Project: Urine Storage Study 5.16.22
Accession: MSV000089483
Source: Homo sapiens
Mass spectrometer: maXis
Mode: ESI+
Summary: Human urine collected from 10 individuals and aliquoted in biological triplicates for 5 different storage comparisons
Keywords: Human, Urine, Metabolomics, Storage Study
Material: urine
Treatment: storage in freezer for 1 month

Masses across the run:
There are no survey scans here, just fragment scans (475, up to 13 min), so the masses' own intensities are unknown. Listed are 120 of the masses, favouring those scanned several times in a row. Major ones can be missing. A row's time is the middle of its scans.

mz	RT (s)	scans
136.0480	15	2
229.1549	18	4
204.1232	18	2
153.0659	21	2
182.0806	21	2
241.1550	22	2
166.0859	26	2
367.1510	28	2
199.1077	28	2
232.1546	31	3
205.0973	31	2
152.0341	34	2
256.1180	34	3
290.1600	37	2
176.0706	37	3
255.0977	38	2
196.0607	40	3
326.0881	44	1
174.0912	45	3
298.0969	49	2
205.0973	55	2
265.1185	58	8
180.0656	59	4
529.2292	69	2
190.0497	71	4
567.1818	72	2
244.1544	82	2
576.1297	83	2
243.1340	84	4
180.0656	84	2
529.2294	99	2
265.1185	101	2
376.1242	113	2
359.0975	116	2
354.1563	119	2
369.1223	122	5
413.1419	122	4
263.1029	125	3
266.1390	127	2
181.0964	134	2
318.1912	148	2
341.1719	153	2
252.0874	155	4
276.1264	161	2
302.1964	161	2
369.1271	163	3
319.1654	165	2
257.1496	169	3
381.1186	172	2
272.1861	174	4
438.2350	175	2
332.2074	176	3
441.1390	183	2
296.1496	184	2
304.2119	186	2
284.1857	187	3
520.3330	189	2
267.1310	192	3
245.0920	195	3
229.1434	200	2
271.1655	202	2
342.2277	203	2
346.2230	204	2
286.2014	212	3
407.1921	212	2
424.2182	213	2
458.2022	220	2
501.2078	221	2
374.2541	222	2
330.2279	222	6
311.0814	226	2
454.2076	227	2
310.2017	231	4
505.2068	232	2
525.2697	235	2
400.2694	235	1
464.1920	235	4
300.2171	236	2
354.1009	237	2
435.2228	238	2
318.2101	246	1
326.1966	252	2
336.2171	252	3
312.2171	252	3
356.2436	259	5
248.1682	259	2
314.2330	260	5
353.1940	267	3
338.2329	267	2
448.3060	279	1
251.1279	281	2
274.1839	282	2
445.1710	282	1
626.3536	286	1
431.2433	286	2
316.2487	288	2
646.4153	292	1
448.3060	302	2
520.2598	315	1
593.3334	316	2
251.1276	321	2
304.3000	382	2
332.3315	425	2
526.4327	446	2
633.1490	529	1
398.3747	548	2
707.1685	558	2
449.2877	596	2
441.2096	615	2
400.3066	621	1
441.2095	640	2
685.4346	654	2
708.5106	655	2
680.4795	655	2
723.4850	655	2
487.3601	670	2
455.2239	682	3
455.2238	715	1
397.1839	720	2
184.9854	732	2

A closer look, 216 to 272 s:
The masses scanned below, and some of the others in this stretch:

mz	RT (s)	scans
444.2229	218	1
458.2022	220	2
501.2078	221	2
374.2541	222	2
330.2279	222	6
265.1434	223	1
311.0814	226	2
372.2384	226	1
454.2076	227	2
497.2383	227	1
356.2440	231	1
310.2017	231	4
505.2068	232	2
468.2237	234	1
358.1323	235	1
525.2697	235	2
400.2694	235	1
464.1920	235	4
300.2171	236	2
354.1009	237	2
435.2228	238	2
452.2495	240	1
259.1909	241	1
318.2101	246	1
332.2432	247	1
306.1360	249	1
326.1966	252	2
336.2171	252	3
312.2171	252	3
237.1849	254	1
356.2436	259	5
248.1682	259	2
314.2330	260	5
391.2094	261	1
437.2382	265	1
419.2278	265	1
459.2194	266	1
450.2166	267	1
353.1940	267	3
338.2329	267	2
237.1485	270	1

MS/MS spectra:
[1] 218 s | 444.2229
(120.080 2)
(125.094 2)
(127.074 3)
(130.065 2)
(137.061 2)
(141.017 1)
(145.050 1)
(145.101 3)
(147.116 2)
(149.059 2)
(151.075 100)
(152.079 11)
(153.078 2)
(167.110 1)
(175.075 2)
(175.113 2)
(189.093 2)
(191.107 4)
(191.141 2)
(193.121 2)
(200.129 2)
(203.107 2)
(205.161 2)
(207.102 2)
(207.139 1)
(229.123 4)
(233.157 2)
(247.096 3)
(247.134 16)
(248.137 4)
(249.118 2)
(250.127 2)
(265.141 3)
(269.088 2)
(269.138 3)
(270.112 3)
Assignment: Likely formula C21H30O9 ([M+NH4]+, ion C21H34NO9+). Estimated probability 0.94.
Peak assignments: 151.075 C9H11O2+ | 247.134 C15H19O3+
Possible structures for C21H30O9 [M+NH4]+ (probability): gamma-CEHC Glc, Cc1c(OC2OC(CO)C(O)C(O)C2O)cc2c(c1C)OC(C)(CCC(=O)O)CC2, p=0.37 | none of these, p=0.63

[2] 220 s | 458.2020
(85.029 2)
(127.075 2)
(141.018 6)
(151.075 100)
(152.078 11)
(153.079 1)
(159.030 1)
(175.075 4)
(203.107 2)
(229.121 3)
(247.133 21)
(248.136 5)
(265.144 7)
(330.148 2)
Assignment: Likely formula C21H28O10 ([M+NH4]+, ion C21H32NO10+). Estimated probability 1.00. Likely class: Organooxygen compounds.
Peak assignments: 141.018 C6H5O4+ | 151.075 C9H11O2+ | 247.133 C15H19O3+ | 265.144 C15H21O4+
Possible structures for C21H28O10 [M+NH4]+ (probability): gamma-CEHC glucuronide, Cc1c(OC2OC(C(=O)O)C(O)C(O)C2O)cc2c(c1C)OC(C)(CCC(=O)O)CC2, p=0.45 | none of these, p=0.55

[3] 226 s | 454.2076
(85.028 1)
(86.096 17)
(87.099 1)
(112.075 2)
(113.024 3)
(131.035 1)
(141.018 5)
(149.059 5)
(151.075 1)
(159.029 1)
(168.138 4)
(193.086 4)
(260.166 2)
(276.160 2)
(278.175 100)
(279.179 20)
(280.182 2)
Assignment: Likely formula C22H31NO9 ([M+H]+, ion C22H32NO9+). Estimated probability 0.99. Likely class: Organooxygen compounds.
Peak assignments: 86.096 C5H12N+ | 141.018 C6H5O4+ | 168.138 C10H18NO+ | 193.086 C11H13O3+ | 278.175 C16H24NO3+
Possible structures for C22H31NO9 [M+H]+ (probability): O=C(O)C1OC(Oc2cc(CCCCC(=O)N3CCCCC3)ccc2O)C(O)C(O)C1O (in silico), p=0.12 | O=C(O)C1OC(Oc2ccc(CCCCC(=O)N3CCCCC3)cc2O)C(O)C(O)C1O (in silico), p=0.10 | none of these, p=0.78

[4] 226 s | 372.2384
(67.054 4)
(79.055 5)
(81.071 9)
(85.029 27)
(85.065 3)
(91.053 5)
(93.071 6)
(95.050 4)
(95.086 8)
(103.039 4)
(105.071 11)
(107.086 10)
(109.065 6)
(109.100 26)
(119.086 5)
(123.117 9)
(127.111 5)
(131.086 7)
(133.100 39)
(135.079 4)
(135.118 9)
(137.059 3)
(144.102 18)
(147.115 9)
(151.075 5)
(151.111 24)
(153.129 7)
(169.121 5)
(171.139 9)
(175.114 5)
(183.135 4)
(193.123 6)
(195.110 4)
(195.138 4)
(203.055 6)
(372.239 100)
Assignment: acylcarnitine; CAR 12:2;O2; C19H33NO6; [M+H]+.
Peak assignments: 67.054 C5H7+ | 79.055 C6H7+ | 85.029 C4H5O2+ | 85.065 C5H9O+ | 91.053 C7H7+ | 93.071 C7H9+ | 95.050 C6H7O+ | 95.086 C7H11+ | 103.039 C4H7O3+ | 105.071 C8H9+ | 107.086 C8H11+ | 109.065 C7H9O+ | 109.100 C8H13+ | 119.086 C9H11+ | 123.117 C9H15+ | 127.111 C8H15O+ | 131.086 C10H11+ | 133.100 C10H13+ | 144.102 C7H14NO2+ | 151.075 C9H11O2+ | 151.111 C10H15O+ | 169.121 C10H17O2+ | 193.123 C12H17O2+ | 195.138 C12H19O2+ | 203.055 C8H11O6+ | 372.239 precursor

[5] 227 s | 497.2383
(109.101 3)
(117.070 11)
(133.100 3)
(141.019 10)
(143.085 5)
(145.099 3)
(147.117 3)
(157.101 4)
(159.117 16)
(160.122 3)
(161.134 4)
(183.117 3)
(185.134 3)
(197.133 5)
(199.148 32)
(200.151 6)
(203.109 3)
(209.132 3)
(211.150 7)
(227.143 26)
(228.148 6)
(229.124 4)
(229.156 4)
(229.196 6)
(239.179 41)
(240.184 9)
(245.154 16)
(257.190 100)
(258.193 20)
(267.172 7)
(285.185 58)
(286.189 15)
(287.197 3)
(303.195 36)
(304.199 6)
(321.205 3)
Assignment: Likely formula C25H36O10 ([M+H]+, ion C25H37O10+). Estimated probability 0.88.
Peak assignments: 117.070 C9H9+ | 141.019 C6H5O4+ | 143.085 C11H11+ | 159.117 C12H15+ | 197.133 C15H17+ | 199.148 C15H19+ | 227.143 C16H19O+ | 229.196 C17H25+ | 239.179 C18H23+ | 245.154 C16H21O2+ | 257.190 C18H25O+ | 285.185 C19H25O2+ | 303.195 C19H27O3+

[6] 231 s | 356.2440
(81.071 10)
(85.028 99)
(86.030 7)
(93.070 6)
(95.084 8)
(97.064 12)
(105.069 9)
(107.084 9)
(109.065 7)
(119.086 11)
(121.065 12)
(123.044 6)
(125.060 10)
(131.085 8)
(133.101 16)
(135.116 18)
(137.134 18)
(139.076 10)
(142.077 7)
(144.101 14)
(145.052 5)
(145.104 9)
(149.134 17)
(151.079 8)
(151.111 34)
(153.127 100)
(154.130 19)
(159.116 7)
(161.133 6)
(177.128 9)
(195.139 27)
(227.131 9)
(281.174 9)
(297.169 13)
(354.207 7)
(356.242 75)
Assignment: [M+H]+ of CAR 12:2;O, C19H33NO5 (rule-based lipid annotation).
Peak assignments: 81.071 C6H9+ | 85.028 C4H5O2+ | 93.070 C7H9+ | 105.069 C8H9+ | 109.065 C7H9O+ | 119.086 C9H11+ | 121.065 C8H9O+ | 123.044 C7H7O2+ | 125.060 C7H9O2+ | 131.085 C10H11+ | 133.101 C10H13+ | 135.116 C10H15+ | 139.076 C8H11O2+ | 144.101 C7H14NO2+ | 151.111 C10H15O+ | 153.127 C10H17O+ | 159.116 C12H15+ | 161.133 C12H17+ | 281.174 C16H25O4+ (loss of C3H9NO) | 297.169 C16H25O5+ (loss of C3H9N) | 356.242 precursor

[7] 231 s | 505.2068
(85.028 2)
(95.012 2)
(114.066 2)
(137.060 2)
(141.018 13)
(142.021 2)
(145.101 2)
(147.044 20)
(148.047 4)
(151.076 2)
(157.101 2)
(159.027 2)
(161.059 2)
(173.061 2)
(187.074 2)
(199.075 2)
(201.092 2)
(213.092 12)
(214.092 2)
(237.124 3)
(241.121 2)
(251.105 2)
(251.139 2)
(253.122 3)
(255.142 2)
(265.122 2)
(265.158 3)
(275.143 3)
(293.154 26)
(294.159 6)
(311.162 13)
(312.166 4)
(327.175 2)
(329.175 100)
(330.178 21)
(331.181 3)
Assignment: Likely formula C26H32O10 ([M+H]+, ion C26H33O10+). Estimated probability 0.93.
Peak assignments: 141.018 C6H5O4+ | 147.044 C9H7O2+ | 213.092 C14H13O2+ | 293.154 C20H21O2+ | 329.175 C20H25O4+

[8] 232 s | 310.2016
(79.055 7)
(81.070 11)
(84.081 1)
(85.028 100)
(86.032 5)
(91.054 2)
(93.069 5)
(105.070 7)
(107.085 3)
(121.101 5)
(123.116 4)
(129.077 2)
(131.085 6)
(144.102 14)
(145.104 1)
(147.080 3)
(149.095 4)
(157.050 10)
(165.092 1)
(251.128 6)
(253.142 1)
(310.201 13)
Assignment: Fragments are those of a acylcarnitine. Mass fits CAR 10:3, C17H27NO4, as [M+H]+.
Peak assignments: 79.055 C6H7+ | 81.070 C6H9+ | 85.028 C4H5O2+ | 93.069 C7H9+ | 105.070 C8H9+ | 121.101 C9H13+ | 131.085 C10H11+ | 144.102 C7H14NO2+ | 157.050 C7H9O4+ | 251.128 C14H19O4+ (loss of C3H9N) | 310.201 precursor

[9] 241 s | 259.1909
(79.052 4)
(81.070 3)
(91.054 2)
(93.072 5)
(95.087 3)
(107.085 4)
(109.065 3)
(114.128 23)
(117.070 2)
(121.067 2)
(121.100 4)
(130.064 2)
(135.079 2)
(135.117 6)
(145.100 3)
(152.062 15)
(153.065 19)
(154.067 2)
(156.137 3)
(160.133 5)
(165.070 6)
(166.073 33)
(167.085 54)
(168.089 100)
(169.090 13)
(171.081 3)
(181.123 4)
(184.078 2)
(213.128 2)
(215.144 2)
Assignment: By mass alone: 114.128 C7H16N+. Formula: undetermined. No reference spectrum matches.

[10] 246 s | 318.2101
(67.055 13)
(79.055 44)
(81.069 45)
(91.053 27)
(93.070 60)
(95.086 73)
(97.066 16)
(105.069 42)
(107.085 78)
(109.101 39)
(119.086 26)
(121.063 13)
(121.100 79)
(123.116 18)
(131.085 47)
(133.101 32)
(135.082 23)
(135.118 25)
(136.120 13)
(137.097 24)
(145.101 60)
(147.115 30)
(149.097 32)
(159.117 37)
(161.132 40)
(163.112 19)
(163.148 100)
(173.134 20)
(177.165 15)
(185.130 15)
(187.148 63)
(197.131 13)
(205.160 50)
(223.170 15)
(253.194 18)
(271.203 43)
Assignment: Best ion formula, uncertain: C16H32NO3S+. Estimated probability 0.50.
Peak assignments: 67.055 C5H7+ | 79.055 C6H7+ | 81.069 C6H9+ | 93.070 C7H9+ | 95.086 C7H11+ | 105.069 C8H9+ | 107.085 C8H11+ | 109.101 C8H13+ | 119.086 C9H11+ | 121.100 C9H13+ | 123.116 C9H15+ | 131.085 C10H11+ | 133.101 C10H13+ | 145.101 C11H13+ | 149.097 C10H13O+ | 159.117 C12H15+ | 161.132 C12H17+ | 163.112 C11H15O+ | 163.148 C12H19+ | 187.148 C14H19+ | 223.170 C14H23O2+

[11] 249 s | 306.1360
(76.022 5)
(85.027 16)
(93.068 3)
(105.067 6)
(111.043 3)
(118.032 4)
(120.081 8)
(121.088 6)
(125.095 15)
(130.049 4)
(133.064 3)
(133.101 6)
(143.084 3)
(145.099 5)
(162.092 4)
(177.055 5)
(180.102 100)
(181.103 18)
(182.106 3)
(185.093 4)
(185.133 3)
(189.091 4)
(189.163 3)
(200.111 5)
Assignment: Best ion formula, uncertain: C13H24NO5S+. This scan alone may not settle the call. Estimated probability 0.64.
Peak assignments: 76.022 C2H6NS+ | 85.027 C4H5O2+ | 118.032 C4H8NOS+ | 120.081 C8H10N+ | 133.101 C10H13+ | 162.092 C10H12NO+ | 177.055 C10H9O3+ | 180.102 C10H14NO2+

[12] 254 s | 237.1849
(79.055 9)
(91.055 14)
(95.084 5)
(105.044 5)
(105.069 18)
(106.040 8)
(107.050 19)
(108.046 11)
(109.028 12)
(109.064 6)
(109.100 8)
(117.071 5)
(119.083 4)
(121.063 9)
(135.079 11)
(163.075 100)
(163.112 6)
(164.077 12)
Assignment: By mass alone: 163.112 C11H15O+, 109.028 C6H5O2+, 107.050 C7H7O+. Formula: undetermined. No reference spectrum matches.

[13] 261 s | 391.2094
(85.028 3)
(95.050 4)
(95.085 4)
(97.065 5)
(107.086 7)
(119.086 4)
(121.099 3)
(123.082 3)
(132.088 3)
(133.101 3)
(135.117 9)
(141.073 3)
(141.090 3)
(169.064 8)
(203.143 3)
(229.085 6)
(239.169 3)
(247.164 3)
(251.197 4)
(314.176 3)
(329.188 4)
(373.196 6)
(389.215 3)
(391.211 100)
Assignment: Best ion formula, uncertain: C20H32NaO6+. Estimated probability 0.67.
Peak assignments: 85.028 C4H5O2+ | 95.050 C6H7O+ | 95.085 C7H11+ | 97.065 C6H9O+ | 107.086 C8H11+ | 119.086 C9H11+ | 133.101 C10H13+ | 135.117 C10H15+ | 141.090 C6H14NaO2+ | 203.143 C14H19O+ | 251.197 C14H28NaO2+ | 391.211 precursor

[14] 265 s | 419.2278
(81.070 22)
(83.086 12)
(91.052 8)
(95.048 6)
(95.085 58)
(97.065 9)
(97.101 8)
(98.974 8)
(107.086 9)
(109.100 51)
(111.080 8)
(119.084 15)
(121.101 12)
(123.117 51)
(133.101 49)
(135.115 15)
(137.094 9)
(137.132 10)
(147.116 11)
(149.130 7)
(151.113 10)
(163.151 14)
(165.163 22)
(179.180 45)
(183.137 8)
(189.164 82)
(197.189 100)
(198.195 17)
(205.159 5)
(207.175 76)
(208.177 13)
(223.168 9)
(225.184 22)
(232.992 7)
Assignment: Likely formula C20H34O9 ([M+H]+, ion C20H35O9+). Estimated probability 0.84.
Peak assignments: 81.070 C6H9+ | 83.086 C6H11+ | 95.085 C7H11+ | 97.065 C6H9O+ | 97.101 C7H13+ | 107.086 C8H11+ | 109.100 C8H13+ | 111.080 C7H11O+ | 121.101 C9H13+ | 123.117 C9H15+ | 133.101 C10H13+ | 137.132 C10H17+ | 165.163 C12H21+ | 179.180 C13H23+ | 183.137 C11H19O2+ | 189.164 C14H21+ | 197.189 C13H25O+ | 205.159 C14H21O+ | 207.175 C14H23O+ | 225.184 C14H25O2+

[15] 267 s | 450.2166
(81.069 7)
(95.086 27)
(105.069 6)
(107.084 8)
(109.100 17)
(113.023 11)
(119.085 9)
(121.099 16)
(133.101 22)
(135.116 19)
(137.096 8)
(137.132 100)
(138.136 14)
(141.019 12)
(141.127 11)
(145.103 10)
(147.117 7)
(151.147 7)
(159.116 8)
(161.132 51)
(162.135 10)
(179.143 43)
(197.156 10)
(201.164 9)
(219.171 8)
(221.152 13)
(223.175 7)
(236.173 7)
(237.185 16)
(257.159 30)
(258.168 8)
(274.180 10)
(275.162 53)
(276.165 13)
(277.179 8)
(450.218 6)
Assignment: By mass alone: 161.132 C12H17+, 159.116 C12H15+, 147.117 C11H15+, 141.019 C6H5O4+, 137.132 C10H17+, 135.116 C10H15+, 133.101 C10H13+, 119.085 C9H11+. Formula: undetermined. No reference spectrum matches.

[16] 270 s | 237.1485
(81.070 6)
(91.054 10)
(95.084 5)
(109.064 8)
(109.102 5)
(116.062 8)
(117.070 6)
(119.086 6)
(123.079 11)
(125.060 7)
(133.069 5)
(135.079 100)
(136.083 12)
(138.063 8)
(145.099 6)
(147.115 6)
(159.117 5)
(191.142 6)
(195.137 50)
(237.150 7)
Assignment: Ion formula C14H21O3+; adduct and structure open. This scan alone may not settle the call.

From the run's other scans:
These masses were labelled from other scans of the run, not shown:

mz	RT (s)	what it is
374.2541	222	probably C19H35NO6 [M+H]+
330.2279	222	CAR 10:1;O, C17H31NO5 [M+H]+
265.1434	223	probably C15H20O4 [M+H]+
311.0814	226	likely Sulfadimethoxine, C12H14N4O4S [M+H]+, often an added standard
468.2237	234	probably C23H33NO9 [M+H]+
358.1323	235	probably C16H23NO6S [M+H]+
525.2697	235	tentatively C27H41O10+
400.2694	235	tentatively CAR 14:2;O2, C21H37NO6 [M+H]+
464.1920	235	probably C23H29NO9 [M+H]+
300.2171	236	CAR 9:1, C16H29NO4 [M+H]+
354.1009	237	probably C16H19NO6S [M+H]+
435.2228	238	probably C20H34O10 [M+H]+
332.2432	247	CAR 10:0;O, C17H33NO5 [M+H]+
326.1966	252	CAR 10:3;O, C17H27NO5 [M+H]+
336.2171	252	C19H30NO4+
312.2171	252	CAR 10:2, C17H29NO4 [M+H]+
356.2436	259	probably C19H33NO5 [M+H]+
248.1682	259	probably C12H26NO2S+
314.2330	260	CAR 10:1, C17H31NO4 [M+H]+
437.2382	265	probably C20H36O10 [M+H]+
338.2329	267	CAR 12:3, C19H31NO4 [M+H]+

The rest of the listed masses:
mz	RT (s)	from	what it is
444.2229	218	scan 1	probably C21H30O9 [M+NH4]+
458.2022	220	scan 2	probably C21H28O10 [M+NH4]+
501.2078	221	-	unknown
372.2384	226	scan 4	CAR 12:2;O2, C19H33NO6 [M+H]+
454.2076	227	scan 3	probably C22H31NO9 [M+H]+
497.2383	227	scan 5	probably C25H36O10 [M+H]+
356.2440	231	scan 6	CAR 12:2;O, C19H33NO5 [M+H]+
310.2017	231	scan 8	CAR 10:3, C17H27NO4 [M+H]+
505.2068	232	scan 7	probably C26H32O10 [M+H]+
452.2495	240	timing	probably [M+NH4]+ of the molecule that gives 435.2228 (C20H34O10)
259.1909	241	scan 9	unknown
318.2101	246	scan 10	tentatively C16H32NO3S+
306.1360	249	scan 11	tentatively C13H24NO5S+
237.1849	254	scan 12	unknown
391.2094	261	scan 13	tentatively C20H32NaO6+
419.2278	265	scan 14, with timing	probably [M+H-H2O]+ of the molecule that gives 437.2382 (C20H36O10)
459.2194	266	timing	probably [M+Na]+ of the molecule that gives 437.2382 (C20H36O10)
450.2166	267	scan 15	unknown
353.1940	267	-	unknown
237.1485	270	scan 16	probably C14H21O3+

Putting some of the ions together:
- At 238 s, 2 masses probably come from one molecule, C20H34O10: 435.2228 [M+H]+ and 452.2495 [M+NH4]+.
- At 265 s, 3 masses probably come from one molecule, C20H36O10: 437.2382 [M+H]+, 459.2194 [M+Na]+ and 419.2278 [M+H-H2O]+.